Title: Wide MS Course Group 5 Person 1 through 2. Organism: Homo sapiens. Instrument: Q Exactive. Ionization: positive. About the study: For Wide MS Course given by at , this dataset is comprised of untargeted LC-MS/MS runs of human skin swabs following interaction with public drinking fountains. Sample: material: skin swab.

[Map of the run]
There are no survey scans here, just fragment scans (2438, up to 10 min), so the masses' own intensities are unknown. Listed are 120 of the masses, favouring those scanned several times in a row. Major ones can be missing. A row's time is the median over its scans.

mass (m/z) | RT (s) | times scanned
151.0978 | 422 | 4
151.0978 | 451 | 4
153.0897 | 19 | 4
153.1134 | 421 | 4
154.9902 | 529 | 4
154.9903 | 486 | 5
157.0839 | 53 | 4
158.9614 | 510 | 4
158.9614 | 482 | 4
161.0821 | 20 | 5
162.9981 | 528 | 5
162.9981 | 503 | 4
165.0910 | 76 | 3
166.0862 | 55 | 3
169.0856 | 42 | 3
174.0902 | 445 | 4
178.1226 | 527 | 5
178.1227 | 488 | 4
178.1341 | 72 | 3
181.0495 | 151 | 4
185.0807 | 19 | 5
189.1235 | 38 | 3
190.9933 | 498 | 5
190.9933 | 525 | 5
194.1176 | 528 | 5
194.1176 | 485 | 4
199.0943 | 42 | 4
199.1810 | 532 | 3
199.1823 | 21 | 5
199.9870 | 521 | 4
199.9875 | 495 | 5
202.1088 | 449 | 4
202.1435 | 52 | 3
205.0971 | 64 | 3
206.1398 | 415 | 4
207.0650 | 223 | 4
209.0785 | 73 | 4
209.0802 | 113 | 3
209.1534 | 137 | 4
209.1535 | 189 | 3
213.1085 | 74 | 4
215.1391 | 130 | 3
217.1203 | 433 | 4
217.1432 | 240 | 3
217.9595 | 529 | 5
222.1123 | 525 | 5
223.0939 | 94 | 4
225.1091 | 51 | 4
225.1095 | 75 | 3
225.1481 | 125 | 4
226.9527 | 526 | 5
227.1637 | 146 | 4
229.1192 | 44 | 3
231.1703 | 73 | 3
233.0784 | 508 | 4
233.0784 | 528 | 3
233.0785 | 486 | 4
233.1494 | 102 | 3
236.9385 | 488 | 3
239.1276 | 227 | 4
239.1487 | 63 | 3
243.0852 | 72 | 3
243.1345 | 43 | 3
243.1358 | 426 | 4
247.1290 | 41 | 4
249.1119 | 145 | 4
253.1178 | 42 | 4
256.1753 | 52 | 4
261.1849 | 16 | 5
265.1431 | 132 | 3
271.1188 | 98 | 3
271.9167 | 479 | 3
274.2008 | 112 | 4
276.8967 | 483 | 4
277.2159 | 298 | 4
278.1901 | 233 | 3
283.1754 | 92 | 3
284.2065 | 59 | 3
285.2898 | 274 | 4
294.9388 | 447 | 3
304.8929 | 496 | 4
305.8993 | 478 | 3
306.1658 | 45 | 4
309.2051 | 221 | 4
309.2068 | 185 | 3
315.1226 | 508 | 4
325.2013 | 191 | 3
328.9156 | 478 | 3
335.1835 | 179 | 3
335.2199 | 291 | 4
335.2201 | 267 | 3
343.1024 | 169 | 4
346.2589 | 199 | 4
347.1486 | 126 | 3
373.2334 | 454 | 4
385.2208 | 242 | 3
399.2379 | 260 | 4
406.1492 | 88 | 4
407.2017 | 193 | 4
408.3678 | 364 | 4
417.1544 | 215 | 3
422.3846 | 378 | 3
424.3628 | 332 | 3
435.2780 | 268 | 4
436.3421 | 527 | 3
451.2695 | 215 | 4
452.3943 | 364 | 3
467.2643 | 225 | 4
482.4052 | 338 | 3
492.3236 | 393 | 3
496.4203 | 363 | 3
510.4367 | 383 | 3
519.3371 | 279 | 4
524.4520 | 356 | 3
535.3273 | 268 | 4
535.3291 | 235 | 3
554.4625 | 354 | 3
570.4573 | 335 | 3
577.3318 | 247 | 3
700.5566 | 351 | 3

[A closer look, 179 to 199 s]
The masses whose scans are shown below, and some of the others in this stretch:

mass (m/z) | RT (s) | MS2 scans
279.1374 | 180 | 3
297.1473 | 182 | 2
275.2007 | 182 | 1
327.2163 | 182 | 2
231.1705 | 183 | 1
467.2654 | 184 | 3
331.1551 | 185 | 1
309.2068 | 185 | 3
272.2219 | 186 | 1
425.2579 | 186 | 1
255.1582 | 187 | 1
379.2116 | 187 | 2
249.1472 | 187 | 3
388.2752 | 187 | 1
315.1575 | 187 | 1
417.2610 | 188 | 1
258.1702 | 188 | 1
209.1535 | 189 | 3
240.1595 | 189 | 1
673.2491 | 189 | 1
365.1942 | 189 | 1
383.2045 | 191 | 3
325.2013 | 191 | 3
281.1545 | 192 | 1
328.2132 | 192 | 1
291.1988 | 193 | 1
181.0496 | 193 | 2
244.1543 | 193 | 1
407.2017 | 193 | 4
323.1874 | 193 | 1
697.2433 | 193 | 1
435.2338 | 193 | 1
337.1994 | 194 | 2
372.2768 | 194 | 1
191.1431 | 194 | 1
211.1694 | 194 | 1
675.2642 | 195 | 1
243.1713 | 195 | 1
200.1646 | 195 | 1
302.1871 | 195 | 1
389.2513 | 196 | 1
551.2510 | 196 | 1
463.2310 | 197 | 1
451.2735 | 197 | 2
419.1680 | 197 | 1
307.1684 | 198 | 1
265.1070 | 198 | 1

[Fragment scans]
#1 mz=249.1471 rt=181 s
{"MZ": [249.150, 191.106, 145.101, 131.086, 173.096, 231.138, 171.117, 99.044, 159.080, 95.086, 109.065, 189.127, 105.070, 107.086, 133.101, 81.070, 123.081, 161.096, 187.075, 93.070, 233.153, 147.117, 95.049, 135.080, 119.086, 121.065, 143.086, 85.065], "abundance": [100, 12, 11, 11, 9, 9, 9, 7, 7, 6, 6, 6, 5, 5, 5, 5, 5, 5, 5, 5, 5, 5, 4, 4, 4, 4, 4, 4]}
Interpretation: Ion formula probably C15H21O3+. A better scan would help confirm this. (p = 0.85).
Peak formulas, by exact mass:
- 81.070 = C6H9+
- 85.065 = C5H9O+
- 93.070 = C7H9+
- 95.049 = C6H7O+
- 95.086 = C7H11+
- 99.044 = C5H7O2+
- 105.070 = C8H9+
- 107.086 = C8H11+
- 109.065 = C7H9O+
- 119.086 = C9H11+
- 121.065 = C8H9O+
- 131.086 = C10H11+
- 133.101 = C10H13+
- 135.080 = C9H11O+
- 143.086 = C11H11+
- 145.101 = C11H13+
- 147.117 = C11H15+
- 159.080 = C11H11O+ (loss of C4H10O2)
- 161.096 = C11H13O+ (loss of C4H8O2)
- 171.117 = C13H15+ (loss of C2H6O3)
- 173.096 = C12H13O+ (loss of C3H8O2)
- 187.075 = C12H11O2+
- 189.127 = C13H17O+ (loss of C2H4O2)
- 191.106 = C12H15O2+ (loss of C3H6O)
- 231.138 = C15H19O2+ (loss of H2O)
- 249.150 = C15H21O3+ precursor

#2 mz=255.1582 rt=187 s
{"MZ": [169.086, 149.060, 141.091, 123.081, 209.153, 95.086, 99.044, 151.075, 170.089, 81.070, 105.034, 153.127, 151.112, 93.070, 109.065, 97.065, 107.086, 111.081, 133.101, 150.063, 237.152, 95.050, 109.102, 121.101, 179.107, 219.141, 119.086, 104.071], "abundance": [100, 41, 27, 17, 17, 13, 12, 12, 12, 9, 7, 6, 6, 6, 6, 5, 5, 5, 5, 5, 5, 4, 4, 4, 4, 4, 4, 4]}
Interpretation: Likely formula C14H22O4 ([M+H]+, ion C14H23O4+). (p = 0.93).
Peak formulas, by exact mass:
- 81.070 = C6H9+
- 93.070 = C7H9+
- 95.050 = C6H7O+
- 95.086 = C7H11+
- 97.065 = C6H9O+
- 99.044 = C5H7O2+
- 105.034 = C7H5O+
- 107.086 = C8H11+
- 109.065 = C7H9O+
- 109.102 = C8H13+
- 111.081 = C7H11O+
- 133.101 = C10H13+
- 141.091 = C8H13O2+
- 151.075 = C9H11O2+
- 151.112 = C10H15O+
- 153.127 = C10H17O+
- 169.086 = C9H13O3+ (loss of C5H10O)
- 209.153 = C13H21O2+ (loss of CH2O2)

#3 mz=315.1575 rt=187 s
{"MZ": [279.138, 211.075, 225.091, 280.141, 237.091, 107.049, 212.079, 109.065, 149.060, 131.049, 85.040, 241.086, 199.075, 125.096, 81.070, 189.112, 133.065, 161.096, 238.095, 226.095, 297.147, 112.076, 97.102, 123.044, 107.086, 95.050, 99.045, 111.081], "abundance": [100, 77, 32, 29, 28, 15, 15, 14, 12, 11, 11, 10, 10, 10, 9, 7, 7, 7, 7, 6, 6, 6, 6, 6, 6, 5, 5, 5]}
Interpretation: Tentatively Oc1ccc2cc1Oc1ccc(cc1)CCC(O)CC(O)CC2 or a related isomer (C19H22O4, [M+H]+). (p = 0.51).
Candidates for C19H22O4 [M+H]+, with the chance of each:
- 0.16 Oc1ccc2cc1Oc1ccc(cc1)CCC(O)CC(O)CC2
- 0.04 Oc1ccc2cc1Oc1ccc(cc1)CCCCC(O)C(O)C2 (in silico)
- 0.04 Oc1ccc2cc1Oc1ccc(cc1)C(O)CCCC(O)CC2
- 0.03 Oc1ccc2cc1Oc1ccc(cc1)C(O)CC(O)CCCC2
- 0.73 not listed
Peak formulas, by exact mass:
- 81.070 = C6H9+
- 95.050 = C6H7O+
- 97.102 = C7H13+
- 99.045 = C5H7O2+
- 107.049 = C7H7O+
- 107.086 = C8H11+
- 109.065 = C7H9O+
- 111.081 = C7H11O+
- 123.044 = C7H7O2+
- 125.096 = C8H13O+
- 131.049 = C9H7O+
- 133.065 = C9H9O+
- 149.060 = C9H9O2+
- 161.096 = C11H13O+
- 189.112 = C9H17O4+
- 199.075 = C13H11O2+
- 211.075 = C14H11O2+
- 225.091 = C15H13O2+ (loss of C4H10O2)
- 237.091 = C16H13O2+
- 241.086 = C15H13O3+ (loss of C4H10O)
- 279.138 = C19H19O2+ (loss of 2 H2O)
- 297.147 = C19H21O3+ (loss of H2O)

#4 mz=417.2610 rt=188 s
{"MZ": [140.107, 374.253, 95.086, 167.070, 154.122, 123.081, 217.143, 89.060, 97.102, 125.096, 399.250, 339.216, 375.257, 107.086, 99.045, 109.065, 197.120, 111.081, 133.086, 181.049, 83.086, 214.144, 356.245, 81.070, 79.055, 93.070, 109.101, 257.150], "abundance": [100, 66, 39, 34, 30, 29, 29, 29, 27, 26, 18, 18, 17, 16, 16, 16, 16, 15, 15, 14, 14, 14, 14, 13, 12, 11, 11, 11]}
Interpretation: Mass differences fit H2O to 399.250. Low-mass fragments fit 125.096 C8H13O+, 111.081 C7H11O+, 109.101 C8H13+, 109.065 C7H9O+, 107.086 C8H11+, 99.045 C5H7O2+, 97.102 C7H13+, 95.086 C7H11+, 93.070 C7H9+, 89.060 C4H9O2+, 83.086 C6H11+, 81.070 C6H9+, 79.055 C6H7+. Possible markers: 89.060 (polyethylene glycol unit). Tentative formulas, best first: C20H37N2O7+, score 0.15. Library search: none.

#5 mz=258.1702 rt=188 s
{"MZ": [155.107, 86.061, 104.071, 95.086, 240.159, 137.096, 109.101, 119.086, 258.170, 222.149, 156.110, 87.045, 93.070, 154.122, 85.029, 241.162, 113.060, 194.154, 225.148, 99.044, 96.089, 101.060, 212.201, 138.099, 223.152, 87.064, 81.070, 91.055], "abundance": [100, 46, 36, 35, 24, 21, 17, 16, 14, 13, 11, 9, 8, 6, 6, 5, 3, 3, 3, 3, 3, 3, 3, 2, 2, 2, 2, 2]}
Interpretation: Likely formula C13H23NO4 ([M+H]+, ion C13H24NO4+). (p = 0.89).
Peak formulas, by exact mass:
- 85.029 = C4H5O2+
- 86.061 = C4H8NO+
- 87.045 = C4H7O2+
- 93.070 = C7H9+
- 95.086 = C7H11+
- 104.071 = C4H10NO2+
- 109.101 = C8H13+
- 119.086 = C9H11+
- 137.096 = C9H13O+
- 154.122 = C9H16NO+
- 155.107 = C9H15O2+
- 222.149 = C13H20NO2+ (loss of 2 H2O)
- 240.159 = C13H22NO3+ (loss of H2O)
- 258.170 = C13H24NO4+ precursor

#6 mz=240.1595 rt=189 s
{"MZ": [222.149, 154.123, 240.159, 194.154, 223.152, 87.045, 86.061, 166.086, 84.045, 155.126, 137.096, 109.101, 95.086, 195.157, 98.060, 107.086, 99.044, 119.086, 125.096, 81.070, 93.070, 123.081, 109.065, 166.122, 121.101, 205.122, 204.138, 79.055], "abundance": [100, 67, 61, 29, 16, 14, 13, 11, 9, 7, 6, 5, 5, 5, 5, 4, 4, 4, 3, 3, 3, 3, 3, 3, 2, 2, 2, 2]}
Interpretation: Comes out with scan 5, and together they fit one molecule, C13H23NO4, as [M+H]+ there and [M+H-H2O]+ here. So this ion is probably C13H22NO3+.
Peak formulas, by exact mass:
- 84.045 = C4H6NO+
- 86.061 = C4H8NO+
- 87.045 = C4H7O2+
- 95.086 = C7H11+
- 98.060 = C5H8NO+
- 99.044 = C5H7O2+
- 107.086 = C8H11+
- 109.101 = C8H13+
- 137.096 = C9H13O+
- 154.123 = C9H16NO+ (loss of C4H6O2)
- 166.086 = C9H12NO2+ (loss of C4H10O)
- 194.154 = C12H20NO+ (loss of CH2O2)
- 222.149 = C13H20NO2+ (loss of H2O)
- 240.159 = C13H22NO3+ precursor

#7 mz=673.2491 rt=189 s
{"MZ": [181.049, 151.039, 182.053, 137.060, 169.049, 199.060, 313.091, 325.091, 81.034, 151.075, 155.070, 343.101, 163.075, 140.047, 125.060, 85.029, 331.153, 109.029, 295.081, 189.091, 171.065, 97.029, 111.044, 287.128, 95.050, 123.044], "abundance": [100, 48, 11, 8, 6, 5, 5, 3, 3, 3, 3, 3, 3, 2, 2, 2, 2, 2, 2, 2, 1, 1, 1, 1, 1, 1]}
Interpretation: The ion is C34H41O14+. (p = 0.97).
Peak formulas, by exact mass:
- 137.060 = C8H9O2+
- 151.039 = C8H7O3+
- 169.049 = C8H9O4+
- 181.049 = C9H9O4+
- 199.060 = C9H11O5+
- 313.091 = C14H17O8+

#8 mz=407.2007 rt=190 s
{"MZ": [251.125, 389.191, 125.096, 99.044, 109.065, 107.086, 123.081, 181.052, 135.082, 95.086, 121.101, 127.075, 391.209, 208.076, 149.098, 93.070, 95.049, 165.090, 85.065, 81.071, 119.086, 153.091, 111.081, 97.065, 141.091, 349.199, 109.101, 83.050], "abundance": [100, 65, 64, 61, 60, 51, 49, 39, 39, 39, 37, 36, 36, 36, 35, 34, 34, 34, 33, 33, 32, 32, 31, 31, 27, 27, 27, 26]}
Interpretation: Mass differences fit H2O to 389.191. Low-mass fragments fit 141.091 C8H13O2+, 127.075 C7H11O2+, 121.101 C9H13+, 119.086 C9H11+, 111.081 C7H11O+, 109.101 C8H13+, 109.065 C7H9O+, 107.086 C8H11+, 99.044 C5H7O2+, 97.065 C6H9O+, 95.086 C7H11+, 95.049 C6H7O+, 93.070 C7H9+, 85.065 C5H9O+, 83.050 C5H7O+. Tentative formulas, best first: C17H31N2O9+, score 0.39. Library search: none.

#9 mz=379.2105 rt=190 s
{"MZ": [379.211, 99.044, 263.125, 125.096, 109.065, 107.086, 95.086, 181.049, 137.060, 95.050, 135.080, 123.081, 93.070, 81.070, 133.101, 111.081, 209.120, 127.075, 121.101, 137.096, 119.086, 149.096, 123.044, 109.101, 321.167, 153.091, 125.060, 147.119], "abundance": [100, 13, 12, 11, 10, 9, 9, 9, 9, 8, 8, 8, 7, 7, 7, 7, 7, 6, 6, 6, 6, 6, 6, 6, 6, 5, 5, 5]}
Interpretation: Likely formula C21H30O6 ([M+H]+, ion C21H31O6+). (p = 0.75).
Peak formulas, by exact mass:
- 81.070 = C6H9+
- 93.070 = C7H9+
- 95.050 = C6H7O+
- 95.086 = C7H11+
- 99.044 = C5H7O2+
- 107.086 = C8H11+
- 109.065 = C7H9O+
- 109.101 = C8H13+
- 111.081 = C7H11O+
- 119.086 = C9H11+
- 121.101 = C9H13+
- 123.044 = C7H7O2+
- 125.060 = C7H9O2+
- 125.096 = C8H13O+
- 127.075 = C7H11O2+
- 133.101 = C10H13+
- 135.080 = C9H11O+
- 137.060 = C8H9O2+
- 137.096 = C9H13O+
- 149.096 = C10H13O+
- 153.091 = C9H13O2+
- 181.049 = C9H9O4+
- 379.211 = C21H31O6+ precursor

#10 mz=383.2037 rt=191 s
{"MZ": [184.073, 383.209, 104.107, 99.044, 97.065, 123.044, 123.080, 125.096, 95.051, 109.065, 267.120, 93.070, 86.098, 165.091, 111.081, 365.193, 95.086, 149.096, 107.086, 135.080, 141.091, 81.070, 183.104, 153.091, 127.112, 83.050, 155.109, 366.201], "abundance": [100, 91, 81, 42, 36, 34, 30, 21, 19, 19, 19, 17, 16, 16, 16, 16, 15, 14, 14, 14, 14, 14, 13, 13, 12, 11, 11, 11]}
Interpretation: Mass differences fit H2O to 365.193. Low-mass fragments fit 149.096 C10H13O+, 127.112 C8H15O+, 125.096 C8H13O+, 111.081 C7H11O+, 109.065 C7H9O+, 107.086 C8H11+, 104.107 C5H14NO+, 99.044 C5H7O2+, 97.065 C6H9O+, 95.086 C7H11+, 93.070 C7H9+, 83.050 C5H7O+, 81.070 C6H9+. Possible markers: 104.107 (choline). No confident formula. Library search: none.

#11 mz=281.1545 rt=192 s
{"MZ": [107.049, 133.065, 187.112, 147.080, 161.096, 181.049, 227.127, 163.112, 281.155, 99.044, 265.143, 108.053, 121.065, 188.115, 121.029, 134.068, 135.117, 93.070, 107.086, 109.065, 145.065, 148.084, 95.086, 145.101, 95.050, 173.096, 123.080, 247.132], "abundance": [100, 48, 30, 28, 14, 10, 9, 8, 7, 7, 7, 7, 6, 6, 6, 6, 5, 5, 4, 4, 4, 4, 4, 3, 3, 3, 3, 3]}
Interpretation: The ion is C19H21O2+. (p = 0.98).
Peak formulas, by exact mass:
- 93.070 = C7H9+
- 99.044 = C5H7O2+
- 107.049 = C7H7O+
- 121.029 = C7H5O2+
- 121.065 = C8H9O+
- 133.065 = C9H9O+
- 135.117 = C10H15+
- 147.080 = C10H11O+
- 161.096 = C11H13O+
- 163.112 = C11H15O+
- 187.112 = C13H15O+ (loss of C6H6O)
- 281.155 = C19H21O2+ precursor

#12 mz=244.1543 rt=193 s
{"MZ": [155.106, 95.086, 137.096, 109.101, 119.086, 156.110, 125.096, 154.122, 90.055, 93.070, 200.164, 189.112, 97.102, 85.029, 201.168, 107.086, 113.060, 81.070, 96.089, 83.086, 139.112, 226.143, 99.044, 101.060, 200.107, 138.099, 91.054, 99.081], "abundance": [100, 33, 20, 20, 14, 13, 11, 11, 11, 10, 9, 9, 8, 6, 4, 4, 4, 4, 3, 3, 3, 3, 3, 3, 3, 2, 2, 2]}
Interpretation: The ion is C12H22NO4+. (p = 1.00).
Peak formulas, by exact mass:
- 85.029 = C4H5O2+
- 90.055 = C3H8NO2+
- 93.070 = C7H9+
- 95.086 = C7H11+
- 97.102 = C7H13+
- 109.101 = C8H13+
- 119.086 = C9H11+
- 125.096 = C8H13O+
- 137.096 = C9H13O+
- 154.122 = C9H16NO+ (loss of C3H6O3)
- 155.106 = C9H15O2+ (loss of C3H7NO2)
- 189.112 = C9H17O4+ (loss of C3H5N)
- 200.164 = C11H22NO2+ (loss of CO2)

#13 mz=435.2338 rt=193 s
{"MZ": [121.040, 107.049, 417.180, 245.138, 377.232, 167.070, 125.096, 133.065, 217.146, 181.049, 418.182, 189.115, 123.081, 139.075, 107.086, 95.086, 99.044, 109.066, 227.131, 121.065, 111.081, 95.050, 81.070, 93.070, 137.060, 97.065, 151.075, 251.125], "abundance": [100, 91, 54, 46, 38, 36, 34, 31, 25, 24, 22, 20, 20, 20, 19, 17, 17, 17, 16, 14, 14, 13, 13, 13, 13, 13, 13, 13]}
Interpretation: Low-mass fragments fit 125.096 C8H13O+, 121.065 C8H9O+, 111.081 C7H11O+, 107.086 C8H11+, 107.049 C7H7O+, 99.044 C5H7O2+, 97.065 C6H9O+, 95.086 C7H11+, 95.050 C6H7O+, 93.070 C7H9+, 81.070 C6H9+. No confident formula. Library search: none.

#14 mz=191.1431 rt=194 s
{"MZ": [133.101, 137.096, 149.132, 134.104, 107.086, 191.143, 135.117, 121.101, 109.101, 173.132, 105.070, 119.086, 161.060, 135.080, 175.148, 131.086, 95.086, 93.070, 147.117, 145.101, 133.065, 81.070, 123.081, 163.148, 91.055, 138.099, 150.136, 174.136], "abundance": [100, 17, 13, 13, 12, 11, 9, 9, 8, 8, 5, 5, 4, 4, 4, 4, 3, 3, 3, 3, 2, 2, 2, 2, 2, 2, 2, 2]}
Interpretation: The ion is C13H19O+. (p = 1.00).
Peak formulas, by exact mass:
- 105.070 = C8H9+ (loss of C5H10O)
- 107.086 = C8H11+ (loss of C5H8O)
- 109.101 = C8H13+ (loss of C5H6O)
- 119.086 = C9H11+ (loss of C4H8O)
- 121.101 = C9H13+ (loss of C4H6O)
- 133.101 = C10H13+ (loss of C3H6O)
- 135.117 = C10H15+ (loss of C3H4O)
- 137.096 = C9H13O+ (loss of C4H6)
- 149.132 = C11H17+ (loss of C2H2O)
- 173.132 = C13H17+ (loss of H2O)
- 191.143 = C13H19O+ precursor

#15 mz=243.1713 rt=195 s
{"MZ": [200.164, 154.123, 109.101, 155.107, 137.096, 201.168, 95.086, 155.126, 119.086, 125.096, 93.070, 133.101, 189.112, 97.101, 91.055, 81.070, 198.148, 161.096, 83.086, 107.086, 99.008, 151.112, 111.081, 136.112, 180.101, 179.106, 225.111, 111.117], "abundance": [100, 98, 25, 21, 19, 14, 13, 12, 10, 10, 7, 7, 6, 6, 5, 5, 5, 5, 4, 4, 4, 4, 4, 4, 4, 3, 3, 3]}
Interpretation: Likely formula C12H22N2O3 ([M+H]+, ion C12H23N2O3+). (p = 0.82).
Peak formulas, by exact mass:
- 81.070 = C6H9+
- 83.086 = C6H11+
- 91.055 = C7H7+
- 93.070 = C7H9+
- 95.086 = C7H11+
- 97.101 = C7H13+
- 109.101 = C8H13+
- 119.086 = C9H11+
- 125.096 = C8H13O+
- 133.101 = C10H13+
- 137.096 = C9H13O+
- 154.123 = C9H16NO+ (loss of C3H7NO2)
- 155.107 = C9H15O2+ (loss of C3H8N2O)
- 161.096 = C11H13O+
- 198.148 = C11H20NO2+ (loss of CH3NO)
- 200.164 = C11H22NO2+ (loss of HNCO)

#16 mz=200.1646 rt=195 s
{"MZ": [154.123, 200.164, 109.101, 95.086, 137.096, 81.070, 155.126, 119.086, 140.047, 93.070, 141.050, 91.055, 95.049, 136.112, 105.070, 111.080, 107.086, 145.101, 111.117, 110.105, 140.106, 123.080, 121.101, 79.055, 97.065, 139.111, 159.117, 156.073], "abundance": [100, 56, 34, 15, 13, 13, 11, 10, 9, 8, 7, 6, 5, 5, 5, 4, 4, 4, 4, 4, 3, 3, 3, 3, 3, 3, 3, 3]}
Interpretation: Likely formula C11H21NO2 ([M+H]+, ion C11H22NO2+). (p = 0.78).
Peak formulas, by exact mass:
- 81.070 = C6H9+
- 91.055 = C7H7+
- 93.070 = C7H9+
- 95.049 = C6H7O+
- 95.086 = C7H11+
- 105.070 = C8H9+
- 107.086 = C8H11+
- 109.101 = C8H13+ (loss of C3H9NO2)
- 111.080 = C7H11O+ (loss of C4H11NO)
- 119.086 = C9H11+
- 136.112 = C9H14N+
- 137.096 = C9H13O+
- 154.123 = C9H16NO+ (loss of C2H6O)
- 200.164 = C11H22NO2+ precursor

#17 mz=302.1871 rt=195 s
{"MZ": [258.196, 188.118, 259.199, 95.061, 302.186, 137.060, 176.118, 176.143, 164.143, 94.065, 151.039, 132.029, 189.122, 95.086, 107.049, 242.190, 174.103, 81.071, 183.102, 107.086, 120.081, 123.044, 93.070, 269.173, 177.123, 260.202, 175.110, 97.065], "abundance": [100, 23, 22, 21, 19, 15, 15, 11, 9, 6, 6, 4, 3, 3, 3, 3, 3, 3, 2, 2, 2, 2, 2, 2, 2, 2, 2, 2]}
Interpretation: Low-mass fragments fit 164.143 C11H18N+, 95.061 C5H7N2+, 94.065 C6H8N+. Tentative formulas, best first: C17H24N3O2+, score 0.42. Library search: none.

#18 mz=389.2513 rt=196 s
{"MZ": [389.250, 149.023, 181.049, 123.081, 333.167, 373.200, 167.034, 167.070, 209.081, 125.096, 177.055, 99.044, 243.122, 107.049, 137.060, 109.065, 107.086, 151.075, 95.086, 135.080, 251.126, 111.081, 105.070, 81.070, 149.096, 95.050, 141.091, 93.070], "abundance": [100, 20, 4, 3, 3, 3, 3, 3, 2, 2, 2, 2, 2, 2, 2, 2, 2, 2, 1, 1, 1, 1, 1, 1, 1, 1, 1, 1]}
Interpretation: Low-mass fragments fit 135.080 C9H11O+, 125.096 C8H13O+, 111.081 C7H11O+, 109.065 C7H9O+, 107.086 C8H11+, 107.049 C7H7O+, 105.070 C8H9+, 99.044 C5H7O2+, 95.086 C7H11+, 95.050 C6H7O+, 93.070 C7H9+, 81.070 C6H9+. Tentative formulas, best first: C18H38NaO7+, score 0.08. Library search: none.

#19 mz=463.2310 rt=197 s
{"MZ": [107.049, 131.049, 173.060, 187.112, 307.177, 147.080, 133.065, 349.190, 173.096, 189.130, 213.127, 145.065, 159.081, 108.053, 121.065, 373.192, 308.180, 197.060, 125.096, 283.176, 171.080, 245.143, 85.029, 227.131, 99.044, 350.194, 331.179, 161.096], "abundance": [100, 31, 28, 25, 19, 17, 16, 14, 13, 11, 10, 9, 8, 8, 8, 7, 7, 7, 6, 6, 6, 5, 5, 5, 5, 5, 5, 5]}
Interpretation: [M+H]+ of C25H34O8. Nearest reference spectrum 2-[1,7-bis(4-hydroxyphenyl)heptan-3-yloxy]-6-(hydroxymethyl)oxane-3,4,5-triol, OCC1OC(OC(CCCCc2ccc(O)cc2)CCc2ccc(O)cc2)C(O)C(O)C1O; the fit is partial, so an isomer is as likely.
Peak formulas, by exact mass:
- 85.029 = C4H5O2+
- 107.049 = C7H7O+
- 121.065 = C8H9O+
- 131.049 = C9H7O+
- 133.065 = C9H9O+
- 145.065 = C10H9O+
- 147.080 = C10H11O+
- 159.081 = C11H11O+
- 161.096 = C11H13O+
- 171.080 = C12H11O+
- 173.060 = C11H9O2+
- 173.096 = C12H13O+
- 187.112 = C13H15O+
- 197.060 = C13H9O2+
- 213.127 = C15H17O+

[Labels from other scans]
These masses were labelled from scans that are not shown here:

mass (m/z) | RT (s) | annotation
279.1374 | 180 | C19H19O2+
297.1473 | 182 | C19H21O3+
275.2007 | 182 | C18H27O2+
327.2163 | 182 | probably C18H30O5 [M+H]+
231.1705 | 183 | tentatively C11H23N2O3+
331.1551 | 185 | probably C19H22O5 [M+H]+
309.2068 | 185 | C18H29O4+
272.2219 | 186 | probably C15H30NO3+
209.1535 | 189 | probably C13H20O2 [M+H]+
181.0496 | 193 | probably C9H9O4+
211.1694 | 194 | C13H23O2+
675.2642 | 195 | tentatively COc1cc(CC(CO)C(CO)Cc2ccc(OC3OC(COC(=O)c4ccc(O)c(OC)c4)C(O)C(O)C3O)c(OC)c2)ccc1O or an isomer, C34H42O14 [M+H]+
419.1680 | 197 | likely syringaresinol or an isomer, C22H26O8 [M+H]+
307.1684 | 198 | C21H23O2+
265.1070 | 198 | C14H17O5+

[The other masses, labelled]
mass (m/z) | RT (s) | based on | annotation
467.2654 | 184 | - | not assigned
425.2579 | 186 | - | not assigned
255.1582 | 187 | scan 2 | probably C14H22O4 [M+H]+
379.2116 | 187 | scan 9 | probably C21H30O6 [M+H]+
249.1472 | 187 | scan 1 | tentatively C15H21O3+
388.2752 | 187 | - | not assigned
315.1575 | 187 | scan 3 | tentatively Oc1ccc2cc1Oc1ccc(cc1)CCC(O)CC(O)CC2 or an isomer, C19H22O4 [M+H]+
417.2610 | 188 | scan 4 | not assigned
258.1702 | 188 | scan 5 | probably C13H23NO4 [M+H]+
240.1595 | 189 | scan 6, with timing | probably [M+H-H2O]+ of the molecule that gives 258.1702 (C13H23NO4)
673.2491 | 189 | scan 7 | C34H41O14+
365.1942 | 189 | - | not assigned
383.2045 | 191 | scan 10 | not assigned
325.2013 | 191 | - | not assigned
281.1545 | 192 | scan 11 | C19H21O2+
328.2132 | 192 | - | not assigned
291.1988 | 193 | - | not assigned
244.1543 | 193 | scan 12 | C12H22NO4+
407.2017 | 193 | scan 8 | not assigned
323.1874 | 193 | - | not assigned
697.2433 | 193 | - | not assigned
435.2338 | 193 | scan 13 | not assigned
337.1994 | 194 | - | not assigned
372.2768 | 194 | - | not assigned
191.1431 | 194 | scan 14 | C13H19O+
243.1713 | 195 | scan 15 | probably C12H22N2O3 [M+H]+
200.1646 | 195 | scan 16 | probably C11H21NO2 [M+H]+
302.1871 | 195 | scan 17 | not assigned
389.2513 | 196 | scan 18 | not assigned
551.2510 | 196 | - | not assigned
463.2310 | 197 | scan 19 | tentatively 2-[1,7-bis(4-hydroxyphenyl)heptan-3-yloxy]-6-(hydroxymethyl)oxane-3,4,5-triol or an isomer, C25H34O8 [M+H]+
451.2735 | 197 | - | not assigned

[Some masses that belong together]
- At 188 s, 2 masses probably come from one molecule, C13H23NO4: 258.1702 [M+H]+ and 240.1595 [M+H-H2O]+.